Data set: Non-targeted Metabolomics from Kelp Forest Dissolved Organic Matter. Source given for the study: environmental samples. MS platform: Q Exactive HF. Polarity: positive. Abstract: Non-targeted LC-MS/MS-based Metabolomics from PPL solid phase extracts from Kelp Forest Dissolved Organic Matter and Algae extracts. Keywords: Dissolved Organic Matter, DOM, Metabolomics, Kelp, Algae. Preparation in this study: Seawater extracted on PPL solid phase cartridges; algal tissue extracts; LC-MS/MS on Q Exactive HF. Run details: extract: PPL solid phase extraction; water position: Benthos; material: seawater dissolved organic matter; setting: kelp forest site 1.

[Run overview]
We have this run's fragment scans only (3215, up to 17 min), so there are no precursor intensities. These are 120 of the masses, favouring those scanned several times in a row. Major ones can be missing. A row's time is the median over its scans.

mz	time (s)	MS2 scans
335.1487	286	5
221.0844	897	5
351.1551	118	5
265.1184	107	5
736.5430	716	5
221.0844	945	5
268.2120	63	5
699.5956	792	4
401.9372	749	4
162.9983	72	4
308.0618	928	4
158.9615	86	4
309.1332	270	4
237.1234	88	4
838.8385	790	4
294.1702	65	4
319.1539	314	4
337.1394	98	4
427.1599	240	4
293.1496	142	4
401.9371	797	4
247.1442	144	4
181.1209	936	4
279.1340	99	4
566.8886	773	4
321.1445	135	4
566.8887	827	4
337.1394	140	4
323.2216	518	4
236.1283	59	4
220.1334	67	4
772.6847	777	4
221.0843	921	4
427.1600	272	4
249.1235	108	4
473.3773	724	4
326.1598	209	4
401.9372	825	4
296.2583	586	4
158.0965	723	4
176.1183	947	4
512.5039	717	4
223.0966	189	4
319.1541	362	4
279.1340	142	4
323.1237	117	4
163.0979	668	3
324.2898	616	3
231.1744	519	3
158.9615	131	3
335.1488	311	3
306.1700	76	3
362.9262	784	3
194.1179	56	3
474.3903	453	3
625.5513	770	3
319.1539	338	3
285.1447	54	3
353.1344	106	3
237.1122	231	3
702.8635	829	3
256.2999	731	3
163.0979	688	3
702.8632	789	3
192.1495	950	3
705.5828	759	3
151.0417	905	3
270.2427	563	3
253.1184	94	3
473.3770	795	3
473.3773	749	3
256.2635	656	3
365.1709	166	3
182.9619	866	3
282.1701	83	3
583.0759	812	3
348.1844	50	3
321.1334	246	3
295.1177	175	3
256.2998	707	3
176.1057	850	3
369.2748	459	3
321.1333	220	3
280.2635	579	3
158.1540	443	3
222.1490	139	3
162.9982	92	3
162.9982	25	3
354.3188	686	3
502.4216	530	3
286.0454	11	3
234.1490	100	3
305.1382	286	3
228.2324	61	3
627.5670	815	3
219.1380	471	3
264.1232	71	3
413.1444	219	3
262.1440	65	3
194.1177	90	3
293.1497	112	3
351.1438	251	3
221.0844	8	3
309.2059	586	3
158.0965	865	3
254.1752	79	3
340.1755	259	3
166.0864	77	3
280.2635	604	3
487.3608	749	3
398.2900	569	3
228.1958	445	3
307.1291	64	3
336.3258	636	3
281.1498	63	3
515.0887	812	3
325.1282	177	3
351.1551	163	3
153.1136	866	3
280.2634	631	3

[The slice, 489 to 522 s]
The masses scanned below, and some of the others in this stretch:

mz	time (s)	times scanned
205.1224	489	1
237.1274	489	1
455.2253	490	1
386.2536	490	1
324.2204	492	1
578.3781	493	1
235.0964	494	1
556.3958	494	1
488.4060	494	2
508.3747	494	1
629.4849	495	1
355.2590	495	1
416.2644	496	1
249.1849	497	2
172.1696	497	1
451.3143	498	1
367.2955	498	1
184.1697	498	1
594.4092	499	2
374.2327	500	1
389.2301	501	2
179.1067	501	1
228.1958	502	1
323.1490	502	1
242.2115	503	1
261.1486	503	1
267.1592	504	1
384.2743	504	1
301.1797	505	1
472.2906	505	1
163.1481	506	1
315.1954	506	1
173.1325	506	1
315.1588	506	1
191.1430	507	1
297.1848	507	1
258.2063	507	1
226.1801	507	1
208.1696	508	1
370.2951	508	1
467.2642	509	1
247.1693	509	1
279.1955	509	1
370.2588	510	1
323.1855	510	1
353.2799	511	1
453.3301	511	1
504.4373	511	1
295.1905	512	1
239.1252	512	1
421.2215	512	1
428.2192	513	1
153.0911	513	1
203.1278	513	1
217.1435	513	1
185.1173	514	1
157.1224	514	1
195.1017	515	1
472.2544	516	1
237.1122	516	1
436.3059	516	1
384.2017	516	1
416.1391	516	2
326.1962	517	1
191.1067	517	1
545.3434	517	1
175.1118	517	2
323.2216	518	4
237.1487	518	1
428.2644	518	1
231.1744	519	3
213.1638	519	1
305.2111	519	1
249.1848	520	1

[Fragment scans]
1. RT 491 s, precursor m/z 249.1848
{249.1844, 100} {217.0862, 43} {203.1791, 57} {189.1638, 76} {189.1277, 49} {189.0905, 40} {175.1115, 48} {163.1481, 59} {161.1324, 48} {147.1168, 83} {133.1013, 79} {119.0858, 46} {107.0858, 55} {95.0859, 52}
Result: The ion is C16H25O2+. (p = 1.00).
Fragment ions:
  95.0859 C7H11+
  107.0858 C8H11+
  119.0858 C9H11+
  133.1013 C10H13+
  147.1168 C11H15+
  161.1324 C12H17+ (loss of C4H8O2)
  163.1481 C12H19+ (loss of C4H6O2)
  175.1115 C12H15O+ (loss of C4H10O)
  189.1277 C13H17O+ (loss of C3H8O)
  189.1638 C14H21+ (loss of C2H4O2)
  203.1791 C15H23+ (loss of CH2O2)
  249.1844 C16H25O2+ (precursor)

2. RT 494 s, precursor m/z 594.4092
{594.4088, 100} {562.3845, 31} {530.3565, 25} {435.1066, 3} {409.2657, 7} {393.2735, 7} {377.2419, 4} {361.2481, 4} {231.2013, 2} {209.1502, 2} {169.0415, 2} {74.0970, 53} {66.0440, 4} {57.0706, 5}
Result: Losses from the precursor: CH4O to 562.3845. Low-mass fragments fit 74.0970 C4H12N+.

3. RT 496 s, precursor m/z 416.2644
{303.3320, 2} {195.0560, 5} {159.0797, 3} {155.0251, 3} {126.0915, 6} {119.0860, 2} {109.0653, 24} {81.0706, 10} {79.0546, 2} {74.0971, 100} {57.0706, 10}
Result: Ion formula probably C21H38NO7+. (p = 0.64).
Fragment ions:
  57.0706 C4H9+
  74.0971 C4H12N+
  81.0706 C6H9+
  109.0653 C7H9O+
  126.0915 C7H12NO+

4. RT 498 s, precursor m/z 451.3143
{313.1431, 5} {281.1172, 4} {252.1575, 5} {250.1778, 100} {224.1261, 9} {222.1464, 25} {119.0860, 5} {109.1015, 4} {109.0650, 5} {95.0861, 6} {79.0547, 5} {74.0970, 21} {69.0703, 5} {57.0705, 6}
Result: Low-mass fragments fit 109.0650 C7H9O+, 95.0861 C7H11+, 74.0970 C4H12N+, 57.0705 C4H9+.

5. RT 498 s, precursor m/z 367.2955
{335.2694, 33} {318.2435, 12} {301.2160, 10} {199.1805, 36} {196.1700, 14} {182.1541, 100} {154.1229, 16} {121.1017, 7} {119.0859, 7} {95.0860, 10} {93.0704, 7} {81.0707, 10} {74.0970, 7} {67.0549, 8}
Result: Ion formula probably C21H39N2O3+. (p = 0.84).
Fragment ions:
  67.0549 C5H7+
  74.0970 C4H12N+
  81.0707 C6H9+
  93.0704 C7H9+
  95.0860 C7H11+
  119.0859 C9H11+
  121.1017 C9H13+
  154.1229 C9H16NO+
  182.1541 C11H20NO+
  196.1700 C12H22NO+
  199.1805 C11H23N2O+
  318.2435 C20H32NO2+
  335.2694 C20H35N2O2+ (loss of CH4O)

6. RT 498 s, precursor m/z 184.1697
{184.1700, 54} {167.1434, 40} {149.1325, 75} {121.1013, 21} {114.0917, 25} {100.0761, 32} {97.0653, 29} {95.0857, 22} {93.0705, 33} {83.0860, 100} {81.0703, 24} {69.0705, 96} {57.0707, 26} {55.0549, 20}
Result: The ion is C11H22NO+. (p = 0.99).
Fragment ions:
  55.0549 C4H7+
  57.0707 C4H9+
  69.0705 C5H9+
  81.0703 C6H9+
  83.0860 C6H11+
  93.0705 C7H9+
  95.0857 C7H11+ (loss of C4H11NO)
  97.0653 C6H9O+ (loss of C5H13N)
  100.0761 C5H10NO+ (loss of C6H12)
  114.0917 C6H12NO+ (loss of C5H10)
  121.1013 C9H13+
  149.1325 C11H17+ (loss of H2O + NH3)
  167.1434 C11H19O+ (loss of NH3)
  184.1700 C11H22NO+ (precursor)

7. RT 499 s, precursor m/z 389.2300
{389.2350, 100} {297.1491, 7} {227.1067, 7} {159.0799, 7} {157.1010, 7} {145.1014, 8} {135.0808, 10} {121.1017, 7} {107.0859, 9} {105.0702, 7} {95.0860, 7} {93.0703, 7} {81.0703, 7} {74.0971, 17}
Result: Low-mass fragments fit 145.1014 C11H13+, 135.0808 C9H11O+, 121.1017 C9H13+, 107.0859 C8H11+, 105.0702 C8H9+, 95.0860 C7H11+, 93.0703 C7H9+, 81.0703 C6H9+, 74.0971 C4H12N+.

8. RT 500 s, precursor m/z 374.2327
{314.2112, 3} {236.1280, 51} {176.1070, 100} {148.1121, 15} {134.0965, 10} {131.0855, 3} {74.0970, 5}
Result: The ion is C22H32NO4+. (p = 0.98).
Fragment ions:
  74.0970 C4H12N+
  134.0965 C9H12N+
  148.1121 C10H14N+
  176.1070 C11H14NO+
  236.1280 C13H18NO3+

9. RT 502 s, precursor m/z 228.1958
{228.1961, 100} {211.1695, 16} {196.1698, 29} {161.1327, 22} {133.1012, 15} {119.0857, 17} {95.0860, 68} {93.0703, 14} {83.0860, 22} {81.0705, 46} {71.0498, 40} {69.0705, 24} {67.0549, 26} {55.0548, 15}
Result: Ion C13H26NO2+, likely [M+H]+ of C13H25NO2; structure open. (p = 0.86).
Fragment ions:
  55.0548 C4H7+
  67.0549 C5H7+
  69.0705 C5H9+
  71.0498 C4H7O+
  81.0705 C6H9+
  83.0860 C6H11+
  93.0703 C7H9+
  95.0860 C7H11+
  119.0857 C9H11+
  133.1012 C10H13+
  161.1327 C12H17+
  196.1698 C12H22NO+ (loss of CH4O)
  211.1695 C13H23O2+ (loss of NH3)
  228.1961 C13H26NO2+ (precursor)

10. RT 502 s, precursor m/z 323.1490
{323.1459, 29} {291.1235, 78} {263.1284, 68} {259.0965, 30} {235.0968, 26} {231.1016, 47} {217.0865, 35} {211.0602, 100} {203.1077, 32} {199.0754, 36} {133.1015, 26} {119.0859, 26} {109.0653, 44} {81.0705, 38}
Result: The ion is C17H23O6+. (p = 1.00).
Fragment ions:
  81.0705 C6H9+
  109.0653 C7H9O+
  119.0859 C9H11+
  133.1015 C10H13+
  203.1077 C13H15O2+
  211.0602 C10H11O5+
  217.0865 C13H13O3+
  231.1016 C14H15O3+ (loss of C3H8O3)
  235.0968 C13H15O4+ (loss of C4H8O2)
  259.0965 C15H15O4+
  263.1284 C15H19O4+ (loss of C2H4O2)
  291.1235 C16H19O5+ (loss of CH4O)

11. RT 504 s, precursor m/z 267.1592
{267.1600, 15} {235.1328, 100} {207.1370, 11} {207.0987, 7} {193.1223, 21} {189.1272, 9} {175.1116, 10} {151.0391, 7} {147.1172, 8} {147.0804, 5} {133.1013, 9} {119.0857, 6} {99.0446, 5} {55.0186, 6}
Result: Ion C15H23O4+, likely [M+H]+ of C15H22O4; structure open. (p = 0.87).
Fragment ions:
  55.0186 C3H3O+
  99.0446 C5H7O2+
  119.0857 C9H11+
  133.1013 C10H13+
  147.0804 C10H11O+
  147.1172 C11H15+
  151.0391 C8H7O3+
  175.1116 C12H15O+ (loss of C3H8O3)
  189.1272 C13H17O+ (loss of C2H6O3)
  193.1223 C12H17O2+ (loss of C3H6O2)
  235.1328 C14H19O3+ (loss of CH4O)
  267.1600 C15H23O4+ (precursor)

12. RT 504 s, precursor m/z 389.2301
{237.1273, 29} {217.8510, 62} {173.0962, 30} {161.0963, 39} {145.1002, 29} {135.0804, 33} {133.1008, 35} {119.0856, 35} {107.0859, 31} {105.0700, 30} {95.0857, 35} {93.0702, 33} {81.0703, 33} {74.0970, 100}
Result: Low-mass fragments fit 173.0962 C12H13O+, 135.0804 C9H11O+, 119.0856 C9H11+, 107.0859 C8H11+, 105.0700 C8H9+, 95.0857 C7H11+, 93.0702 C7H9+, 81.0703 C6H9+, 74.0970 C4H12N+.

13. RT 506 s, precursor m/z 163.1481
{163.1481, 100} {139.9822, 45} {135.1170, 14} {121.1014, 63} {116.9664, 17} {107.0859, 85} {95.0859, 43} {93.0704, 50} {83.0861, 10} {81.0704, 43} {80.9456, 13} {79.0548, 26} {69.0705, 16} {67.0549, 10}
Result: The ion is C12H19+. (p = 0.96).
Fragment ions:
  67.0549 C5H7+ (loss of C7H12)
  69.0705 C5H9+ (loss of C7H10)
  79.0548 C6H7+ (loss of C6H12)
  81.0704 C6H9+ (loss of C6H10)
  83.0861 C6H11+ (loss of C6H8)
  93.0704 C7H9+ (loss of C5H10)
  95.0859 C7H11+ (loss of C5H8)
  107.0859 C8H11+ (loss of C4H8)
  121.1014 C9H13+ (loss of C3H6)
  135.1170 C10H15+ (loss of C2H4)
  163.1481 C12H19+ (precursor)

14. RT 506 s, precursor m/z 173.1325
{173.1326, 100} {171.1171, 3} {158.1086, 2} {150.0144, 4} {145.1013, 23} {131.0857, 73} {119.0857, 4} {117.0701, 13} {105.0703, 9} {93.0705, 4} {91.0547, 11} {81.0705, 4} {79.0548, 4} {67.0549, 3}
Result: The ion is C13H17+. (p = 0.99).
Fragment ions:
  67.0549 C5H7+
  79.0548 C6H7+ (loss of C7H10)
  81.0705 C6H9+ (loss of C7H8)
  91.0547 C7H7+ (loss of C6H10)
  93.0705 C7H9+ (loss of C6H8)
  105.0703 C8H9+ (loss of C5H8)
  117.0701 C9H9+ (loss of C4H8)
  119.0857 C9H11+ (loss of C4H6)
  131.0857 C10H11+ (loss of C3H6)
  145.1013 C11H13+ (loss of C2H4)
  173.1326 C13H17+ (precursor)

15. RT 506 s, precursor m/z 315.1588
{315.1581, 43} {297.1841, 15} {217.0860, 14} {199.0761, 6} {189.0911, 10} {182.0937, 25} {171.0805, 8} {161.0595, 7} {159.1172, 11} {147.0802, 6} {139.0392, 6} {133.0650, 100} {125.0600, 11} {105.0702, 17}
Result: Ion C19H23O4+, likely [M+H]+ of C19H22O4; structure open. (p = 0.89).
Fragment ions:
  105.0702 C8H9+
  125.0600 C7H9O2+
  133.0650 C9H9O+
  139.0392 C7H7O3+
  147.0802 C10H11O+
  159.1172 C12H15+
  161.0595 C10H9O2+
  171.0805 C12H11O+
  182.0937 C10H14O3+•
  189.0911 C12H13O2+
  199.0761 C13H11O2+
  217.0860 C13H13O3+ (loss of C6H10O)
  315.1581 C19H23O4+ (precursor)

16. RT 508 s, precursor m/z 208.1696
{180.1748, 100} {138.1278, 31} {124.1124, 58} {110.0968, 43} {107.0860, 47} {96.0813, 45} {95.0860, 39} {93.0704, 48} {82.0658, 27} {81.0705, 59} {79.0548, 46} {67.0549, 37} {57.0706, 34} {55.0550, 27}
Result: The ion is C13H22NO+. (p = 0.97).
Fragment ions:
  55.0550 C4H7+
  57.0706 C4H9+
  67.0549 C5H7+
  79.0548 C6H7+
  81.0705 C6H9+
  82.0658 C5H8N+
  93.0704 C7H9+
  95.0860 C7H11+
  96.0813 C6H10N+
  107.0860 C8H11+
  110.0968 C7H12N+ (loss of C6H10O)
  124.1124 C8H14N+ (loss of C5H8O)
  138.1278 C9H16N+ (loss of C4H6O)
  180.1748 C12H22N+ (loss of CO)

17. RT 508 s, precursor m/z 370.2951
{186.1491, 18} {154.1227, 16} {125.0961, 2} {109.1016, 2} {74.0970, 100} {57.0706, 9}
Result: Ion formula probably C21H40NO4+. (p = 0.88).
Fragment ions:
  57.0706 C4H9+
  74.0970 C4H12N+
  154.1227 C9H16NO+
  186.1491 C10H20NO2+

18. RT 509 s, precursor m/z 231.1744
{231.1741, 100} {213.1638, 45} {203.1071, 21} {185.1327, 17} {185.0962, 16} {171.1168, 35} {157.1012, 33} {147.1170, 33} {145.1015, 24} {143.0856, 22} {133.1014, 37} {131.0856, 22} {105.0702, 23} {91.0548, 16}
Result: The ion is C16H23O+. (p = 1.00).
Fragment ions:
  91.0548 C7H7+
  105.0702 C8H9+
  131.0856 C10H11+
  133.1014 C10H13+ (loss of C6H10O)
  143.0856 C11H11+ (loss of C5H12O)
  145.1015 C11H13+ (loss of C5H10O)
  147.1170 C11H15+ (loss of C5H8O)
  157.1012 C12H13+ (loss of C4H10O)
  171.1168 C13H15+ (loss of C3H8O)
  185.1327 C14H17+ (loss of C2H6O)
  213.1638 C16H21+ (loss of H2O)
  231.1741 C16H23O+ (precursor)

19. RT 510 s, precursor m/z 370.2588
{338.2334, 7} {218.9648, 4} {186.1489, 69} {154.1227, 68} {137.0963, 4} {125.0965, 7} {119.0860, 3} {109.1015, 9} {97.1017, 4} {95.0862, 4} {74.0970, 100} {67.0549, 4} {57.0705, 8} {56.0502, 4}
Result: Ion C20H36NO5+, likely [M+H]+ of C20H35NO5; structure open. (p = 0.86).
Fragment ions:
  57.0705 C4H9+
  74.0970 C4H12N+
  97.1017 C7H13+
  109.1015 C8H13+
  125.0965 C8H13O+
  154.1227 C9H16NO+
  186.1489 C10H20NO2+
  338.2334 C19H32NO4+ (loss of CH4O)

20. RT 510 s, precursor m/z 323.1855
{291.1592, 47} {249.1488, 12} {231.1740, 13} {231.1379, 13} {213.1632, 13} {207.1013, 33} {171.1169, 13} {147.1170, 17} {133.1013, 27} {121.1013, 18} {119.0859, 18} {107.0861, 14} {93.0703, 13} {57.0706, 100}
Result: Ion formula probably C18H27O5+. (p = 0.87).
Fragment ions:
  57.0706 C4H9+
  93.0703 C7H9+
  107.0861 C8H11+
  119.0859 C9H11+
  121.1013 C9H13+
  133.1013 C10H13+
  147.1170 C11H15+
  171.1169 C13H15+
  207.1013 C12H15O3+
  231.1379 C15H19O2+ (loss of C3H8O3)
  249.1488 C15H21O3+ (loss of C3H6O2)
  291.1592 C17H23O4+ (loss of CH4O)

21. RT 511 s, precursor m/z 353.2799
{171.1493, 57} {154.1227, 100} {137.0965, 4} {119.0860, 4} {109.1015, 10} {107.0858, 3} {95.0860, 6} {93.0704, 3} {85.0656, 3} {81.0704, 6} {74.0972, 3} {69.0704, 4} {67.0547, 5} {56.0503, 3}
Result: Ion C20H37N2O3+, likely [M+H]+ of C20H36N2O3; structure open. (p = 0.84).
Fragment ions:
  67.0547 C5H7+
  69.0704 C5H9+
  81.0704 C6H9+
  95.0860 C7H11+
  109.1015 C8H13+
  119.0860 C9H11+
  137.0965 C9H13O+
  154.1227 C9H16NO+
  171.1493 C9H19N2O+

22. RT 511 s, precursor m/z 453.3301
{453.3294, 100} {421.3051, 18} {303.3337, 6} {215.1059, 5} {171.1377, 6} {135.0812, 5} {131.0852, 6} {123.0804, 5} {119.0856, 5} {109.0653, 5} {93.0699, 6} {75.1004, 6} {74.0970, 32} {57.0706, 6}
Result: Losses from the precursor: CH4O to 421.3051. Low-mass fragments fit 135.0812 C9H11O+, 123.0804 C8H11O+, 119.0856 C9H11+, 109.0653 C7H9O+, 93.0699 C7H9+, 74.0970 C4H12N+.

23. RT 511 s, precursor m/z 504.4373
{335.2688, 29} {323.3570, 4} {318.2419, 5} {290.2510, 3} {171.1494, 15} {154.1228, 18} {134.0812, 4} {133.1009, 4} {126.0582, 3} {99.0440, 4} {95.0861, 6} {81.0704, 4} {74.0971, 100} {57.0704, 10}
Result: Low-mass fragments fit 171.1494 C9H19N2O+, 154.1228 C9H16NO+, 95.0861 C7H11+, 74.0971 C4H12N+, 57.0704 C4H9+.

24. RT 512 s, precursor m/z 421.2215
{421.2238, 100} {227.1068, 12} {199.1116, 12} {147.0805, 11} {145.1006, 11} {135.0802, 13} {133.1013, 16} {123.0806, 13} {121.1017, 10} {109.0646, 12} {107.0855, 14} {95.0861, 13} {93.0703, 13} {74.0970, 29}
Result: Low-mass fragments fit 147.0805 C10H11O+, 133.1013 C10H13+, 123.0806 C8H11O+, 121.1017 C9H13+, 109.0646 C7H9O+, 107.0855 C8H11+, 95.0861 C7H11+, 93.0703 C7H9+, 74.0970 C4H12N+.

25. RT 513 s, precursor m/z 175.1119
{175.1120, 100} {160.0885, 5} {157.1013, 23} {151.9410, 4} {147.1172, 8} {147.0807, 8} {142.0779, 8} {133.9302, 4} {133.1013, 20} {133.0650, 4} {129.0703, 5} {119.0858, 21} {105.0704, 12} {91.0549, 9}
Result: The ion is C12H15O+. (p = 1.00).
Fragment ions:
  91.0549 C7H7+ (loss of C5H8O)
  105.0704 C8H9+ (loss of C4H6O)
  119.0858 C9H11+ (loss of C3H4O)
  129.0703 C10H9+ (loss of C2H6O)
  133.0650 C9H9O+ (loss of C3H6)
  133.1013 C10H13+ (loss of C2H2O)
  142.0779 C11H10+•
  147.0807 C10H11O+ (loss of C2H4)
  147.1172 C11H15+ (loss of CO)
  157.1013 C12H13+ (loss of H2O)
  160.0885 C11H12O+•
  175.1120 C12H15O+ (precursor)

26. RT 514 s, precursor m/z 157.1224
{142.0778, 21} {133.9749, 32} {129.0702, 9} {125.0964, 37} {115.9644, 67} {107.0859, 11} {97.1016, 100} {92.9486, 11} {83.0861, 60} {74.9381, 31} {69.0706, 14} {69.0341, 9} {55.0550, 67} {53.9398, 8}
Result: Ion C9H17O2+, likely [M+H]+ of C9H16O2; structure open. (p = 0.86).
Fragment ions:
  55.0550 C4H7+
  69.0341 C4H5O+ (loss of C5H12O)
  69.0706 C5H9+ (loss of C4H8O2)
  83.0861 C6H11+ (loss of C3H6O2)
  97.1016 C7H13+ (loss of C2H4O2)
  107.0859 C8H11+
  125.0964 C8H13O+ (loss of CH4O)

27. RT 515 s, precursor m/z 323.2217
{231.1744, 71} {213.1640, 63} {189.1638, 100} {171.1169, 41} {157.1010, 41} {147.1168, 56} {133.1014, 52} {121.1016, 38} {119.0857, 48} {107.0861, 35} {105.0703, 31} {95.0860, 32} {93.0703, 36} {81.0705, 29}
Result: Probably MG 16:4, C19H30O4, as [M+H]+. (p = 0.73).
Fragment ions:
  81.0705 C6H9+
  93.0703 C7H9+
  95.0860 C7H11+
  105.0703 C8H9+
  107.0861 C8H11+
  119.0857 C9H11+
  121.1016 C9H13+
  133.1014 C10H13+
  147.1168 C11H15+
  157.1010 C12H13+
  171.1169 C13H15+
  189.1638 C14H21+
  213.1640 C16H21+
  231.1744 C16H23O+ (loss of C3H8O3)

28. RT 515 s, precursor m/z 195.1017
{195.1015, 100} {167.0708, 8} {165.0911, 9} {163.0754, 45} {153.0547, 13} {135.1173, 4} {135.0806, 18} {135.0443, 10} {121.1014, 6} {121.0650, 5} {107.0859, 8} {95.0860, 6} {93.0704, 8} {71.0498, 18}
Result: The ion is C11H15O3+. (p = 1.00).
Fragment ions:
  71.0498 C4H7O+
  93.0704 C7H9+
  95.0860 C7H11+
  107.0859 C8H11+ (loss of C3H4O3)
  121.0650 C8H9O+ (loss of C3H6O2)
  121.1014 C9H13+ (loss of C2H2O3)
  135.0443 C8H7O2+ (loss of C3H8O)
  135.0806 C9H11O+ (loss of C2H4O2)
  153.0547 C8H9O3+ (loss of C3H6)
  163.0754 C10H11O2+ (loss of CH4O)
  165.0911 C10H13O2+ (loss of CH2O)
  167.0708 C9H11O3+ (loss of C2H4)
  195.1015 C11H15O3+ (precursor)

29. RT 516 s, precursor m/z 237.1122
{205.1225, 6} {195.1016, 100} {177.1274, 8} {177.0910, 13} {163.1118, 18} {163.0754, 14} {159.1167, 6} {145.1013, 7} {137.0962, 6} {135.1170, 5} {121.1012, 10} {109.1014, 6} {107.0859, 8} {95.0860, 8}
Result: The ion is C13H17O4+. (p = 1.00).
Fragment ions:
  95.0860 C7H11+
  107.0859 C8H11+
  109.1014 C8H13+
  121.1012 C9H13+
  135.1170 C10H15+
  137.0962 C9H13O+
  145.1013 C11H13+ (loss of C2H4O4)
  159.1167 C12H15+ (loss of CH2O4)
  163.0754 C10H11O2+ (loss of C3H6O2)
  163.1118 C11H15O+ (loss of C2H2O3)
  177.0910 C11H13O2+ (loss of C2H4O2)
  195.1016 C11H15O3+ (loss of C2H2O)

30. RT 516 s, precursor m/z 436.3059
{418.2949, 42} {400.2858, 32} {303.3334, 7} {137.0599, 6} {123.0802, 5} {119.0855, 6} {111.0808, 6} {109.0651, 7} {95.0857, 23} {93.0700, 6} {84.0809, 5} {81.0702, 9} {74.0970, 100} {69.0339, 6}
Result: The ion is C25H42NO5+. (p = 0.99).
Fragment ions:
  69.0339 C4H5O+
  74.0970 C4H12N+
  81.0702 C6H9+
  84.0809 C5H10N+
  93.0700 C7H9+
  95.0857 C7H11+
  109.0651 C7H9O+
  111.0808 C7H11O+
  119.0855 C9H11+
  123.0802 C8H11O+
  137.0599 C8H9O2+
  400.2858 C25H38NO3+ (loss of 2 H2O)

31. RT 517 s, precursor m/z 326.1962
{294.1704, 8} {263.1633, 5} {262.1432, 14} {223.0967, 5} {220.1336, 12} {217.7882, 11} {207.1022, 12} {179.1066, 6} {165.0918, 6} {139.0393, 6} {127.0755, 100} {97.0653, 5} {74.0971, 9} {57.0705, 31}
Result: The ion is C17H28NO5+. (p = 0.97).
Fragment ions:
  57.0705 C4H9+
  74.0971 C4H12N+
  97.0653 C6H9O+
  127.0755 C7H11O2+
  139.0393 C7H7O3+
  165.0918 C10H13O2+
  179.1066 C11H15O2+
  207.1022 C12H15O3+
  220.1336 C13H18NO2+
  223.0967 C12H15O4+
  294.1704 C16H24NO4+ (loss of CH4O)
Candidates for C17H24O5 [M+NH4]+, with the chance of each:
  CC(C)=CCC(=O)C1(O)C(O)=C(C(=O)CC(C)C)C(=O)C1C (0.07)
  CC(=O)C1(O)C(O)=C(C(=O)CC(C)C)C(=O)C1CC=C(C)C (0.06)
  something else (0.87)

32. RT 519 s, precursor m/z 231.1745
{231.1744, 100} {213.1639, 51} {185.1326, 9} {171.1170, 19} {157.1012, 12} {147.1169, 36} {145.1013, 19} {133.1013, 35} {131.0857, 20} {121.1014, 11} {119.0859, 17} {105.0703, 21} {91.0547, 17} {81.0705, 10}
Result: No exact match. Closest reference: 5-hydroxyculmorin, CC1(C)C(O)CCC2(C)C3C(O)CC2(C)C(O)C31 ([M+H-2H2O]+ 219.1743), shifted by +12.0000 (+C). That gives C16H23O+. The scaffold is a hypothesis.
Fragment ions:
  81.0705 C6H9+
  91.0547 C7H7+
  105.0703 C8H9+
  119.0859 C9H11+
  121.1014 C9H13+
  131.0857 C10H11+
  133.1013 C10H13+ (loss of C6H10O)
  145.1013 C11H13+ (loss of C5H10O)
  147.1169 C11H15+ (loss of C5H8O)
  157.1012 C12H13+ (loss of C4H10O)
  171.1170 C13H15+ (loss of C3H8O)
  185.1326 C14H17+ (loss of C2H6O)
  213.1639 C16H21+ (loss of H2O)
  231.1744 C16H23O+ (precursor)

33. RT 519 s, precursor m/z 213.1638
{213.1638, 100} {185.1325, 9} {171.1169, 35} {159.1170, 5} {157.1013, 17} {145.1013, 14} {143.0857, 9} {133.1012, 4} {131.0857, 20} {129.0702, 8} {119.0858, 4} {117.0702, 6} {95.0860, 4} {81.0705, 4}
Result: The ion is C16H21+. (p = 1.00).
Fragment ions:
  81.0705 C6H9+
  95.0860 C7H11+
  117.0702 C9H9+ (loss of C7H12)
  119.0858 C9H11+ (loss of C7H10)
  129.0702 C10H9+ (loss of C6H12)
  131.0857 C10H11+ (loss of C6H10)
  133.1012 C10H13+ (loss of C6H8)
  143.0857 C11H11+ (loss of C5H10)
  145.1013 C11H13+ (loss of C5H8)
  157.1013 C12H13+ (loss of C4H8)
  159.1170 C12H15+ (loss of C4H6)
  171.1169 C13H15+ (loss of C3H6)
  185.1325 C14H17+ (loss of C2H4)
  213.1638 C16H21+ (precursor)

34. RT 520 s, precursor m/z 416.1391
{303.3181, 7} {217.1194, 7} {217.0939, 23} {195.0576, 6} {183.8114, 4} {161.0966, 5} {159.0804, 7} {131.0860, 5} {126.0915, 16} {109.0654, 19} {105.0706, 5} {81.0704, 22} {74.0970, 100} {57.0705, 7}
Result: Low-mass fragments fit 126.0915 C7H12NO+, 109.0654 C7H9O+, 81.0704 C6H9+, 74.0970 C4H12N+, 57.0705 C4H9+.

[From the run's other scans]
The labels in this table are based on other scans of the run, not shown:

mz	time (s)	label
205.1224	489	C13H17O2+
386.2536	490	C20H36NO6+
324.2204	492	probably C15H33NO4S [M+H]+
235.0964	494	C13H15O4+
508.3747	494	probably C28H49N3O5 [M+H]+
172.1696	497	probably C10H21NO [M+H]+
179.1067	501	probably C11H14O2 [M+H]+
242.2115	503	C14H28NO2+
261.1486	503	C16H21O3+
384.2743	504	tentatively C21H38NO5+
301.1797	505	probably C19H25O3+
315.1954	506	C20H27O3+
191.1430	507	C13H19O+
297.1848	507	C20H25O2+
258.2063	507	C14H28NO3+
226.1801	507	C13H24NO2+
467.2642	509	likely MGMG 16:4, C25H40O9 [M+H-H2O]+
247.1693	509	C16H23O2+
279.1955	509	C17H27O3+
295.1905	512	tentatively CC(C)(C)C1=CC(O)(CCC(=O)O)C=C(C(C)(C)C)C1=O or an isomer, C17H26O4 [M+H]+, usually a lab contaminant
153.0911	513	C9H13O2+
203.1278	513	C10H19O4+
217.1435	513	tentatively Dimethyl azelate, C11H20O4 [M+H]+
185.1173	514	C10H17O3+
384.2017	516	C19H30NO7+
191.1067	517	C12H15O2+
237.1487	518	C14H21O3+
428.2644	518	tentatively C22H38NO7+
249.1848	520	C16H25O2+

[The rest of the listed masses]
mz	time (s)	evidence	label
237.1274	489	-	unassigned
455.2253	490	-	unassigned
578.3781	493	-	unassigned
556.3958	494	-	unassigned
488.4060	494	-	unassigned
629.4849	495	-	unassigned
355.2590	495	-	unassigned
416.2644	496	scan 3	tentatively C21H38NO7+
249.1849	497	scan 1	C16H25O2+
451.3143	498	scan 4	unassigned
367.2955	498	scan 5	tentatively C21H39N2O3+
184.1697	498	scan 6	C11H22NO+
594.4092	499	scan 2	unassigned
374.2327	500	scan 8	C22H32NO4+
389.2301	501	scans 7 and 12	unassigned
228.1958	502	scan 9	probably C13H25NO2 [M+H]+
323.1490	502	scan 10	C17H23O6+
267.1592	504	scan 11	probably C15H22O4 [M+H]+
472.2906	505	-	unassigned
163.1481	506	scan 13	C12H19+
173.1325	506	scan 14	C13H17+
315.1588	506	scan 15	probably C19H22O4 [M+H]+
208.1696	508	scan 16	C13H22NO+
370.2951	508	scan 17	tentatively C21H40NO4+
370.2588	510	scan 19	probably C20H35NO5 [M+H]+
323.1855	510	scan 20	tentatively C18H27O5+
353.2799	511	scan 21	probably C20H36N2O3 [M+H]+
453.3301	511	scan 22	unassigned
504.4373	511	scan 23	unassigned
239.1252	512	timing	probably [M+Na]+ of the molecule that gives 217.1435 (tentatively Dimethyl azelate)
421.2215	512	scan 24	unassigned
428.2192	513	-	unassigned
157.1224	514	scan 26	probably C9H16O2 [M+H]+
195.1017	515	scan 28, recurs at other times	C11H15O3+ (perhaps background, or a peak's tail)
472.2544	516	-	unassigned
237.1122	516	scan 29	C13H17O4+
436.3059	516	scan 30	C25H42NO5+
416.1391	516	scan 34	unassigned
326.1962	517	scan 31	C17H28NO5+
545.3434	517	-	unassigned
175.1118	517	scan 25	C12H15O+
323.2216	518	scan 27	likely MG 16:4, C19H30O4 [M+H]+
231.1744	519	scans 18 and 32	C16H23O+
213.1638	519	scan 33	C16H21+
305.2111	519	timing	probably [M+H-H2O]+ of the molecule that gives 323.2216 (likely MG 16:4)

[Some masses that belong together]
- At 513 s, 2 masses probably come from one molecule, tentatively Dimethyl azelate (C11H20O4): 217.1435 [M+H]+ and 239.1252 [M+Na]+.
- At 518 s, 2 masses probably come from one molecule, likely MG 16:4 (C19H30O4): 323.2216 [M+H]+ and 305.2111 [M+H-H2O]+.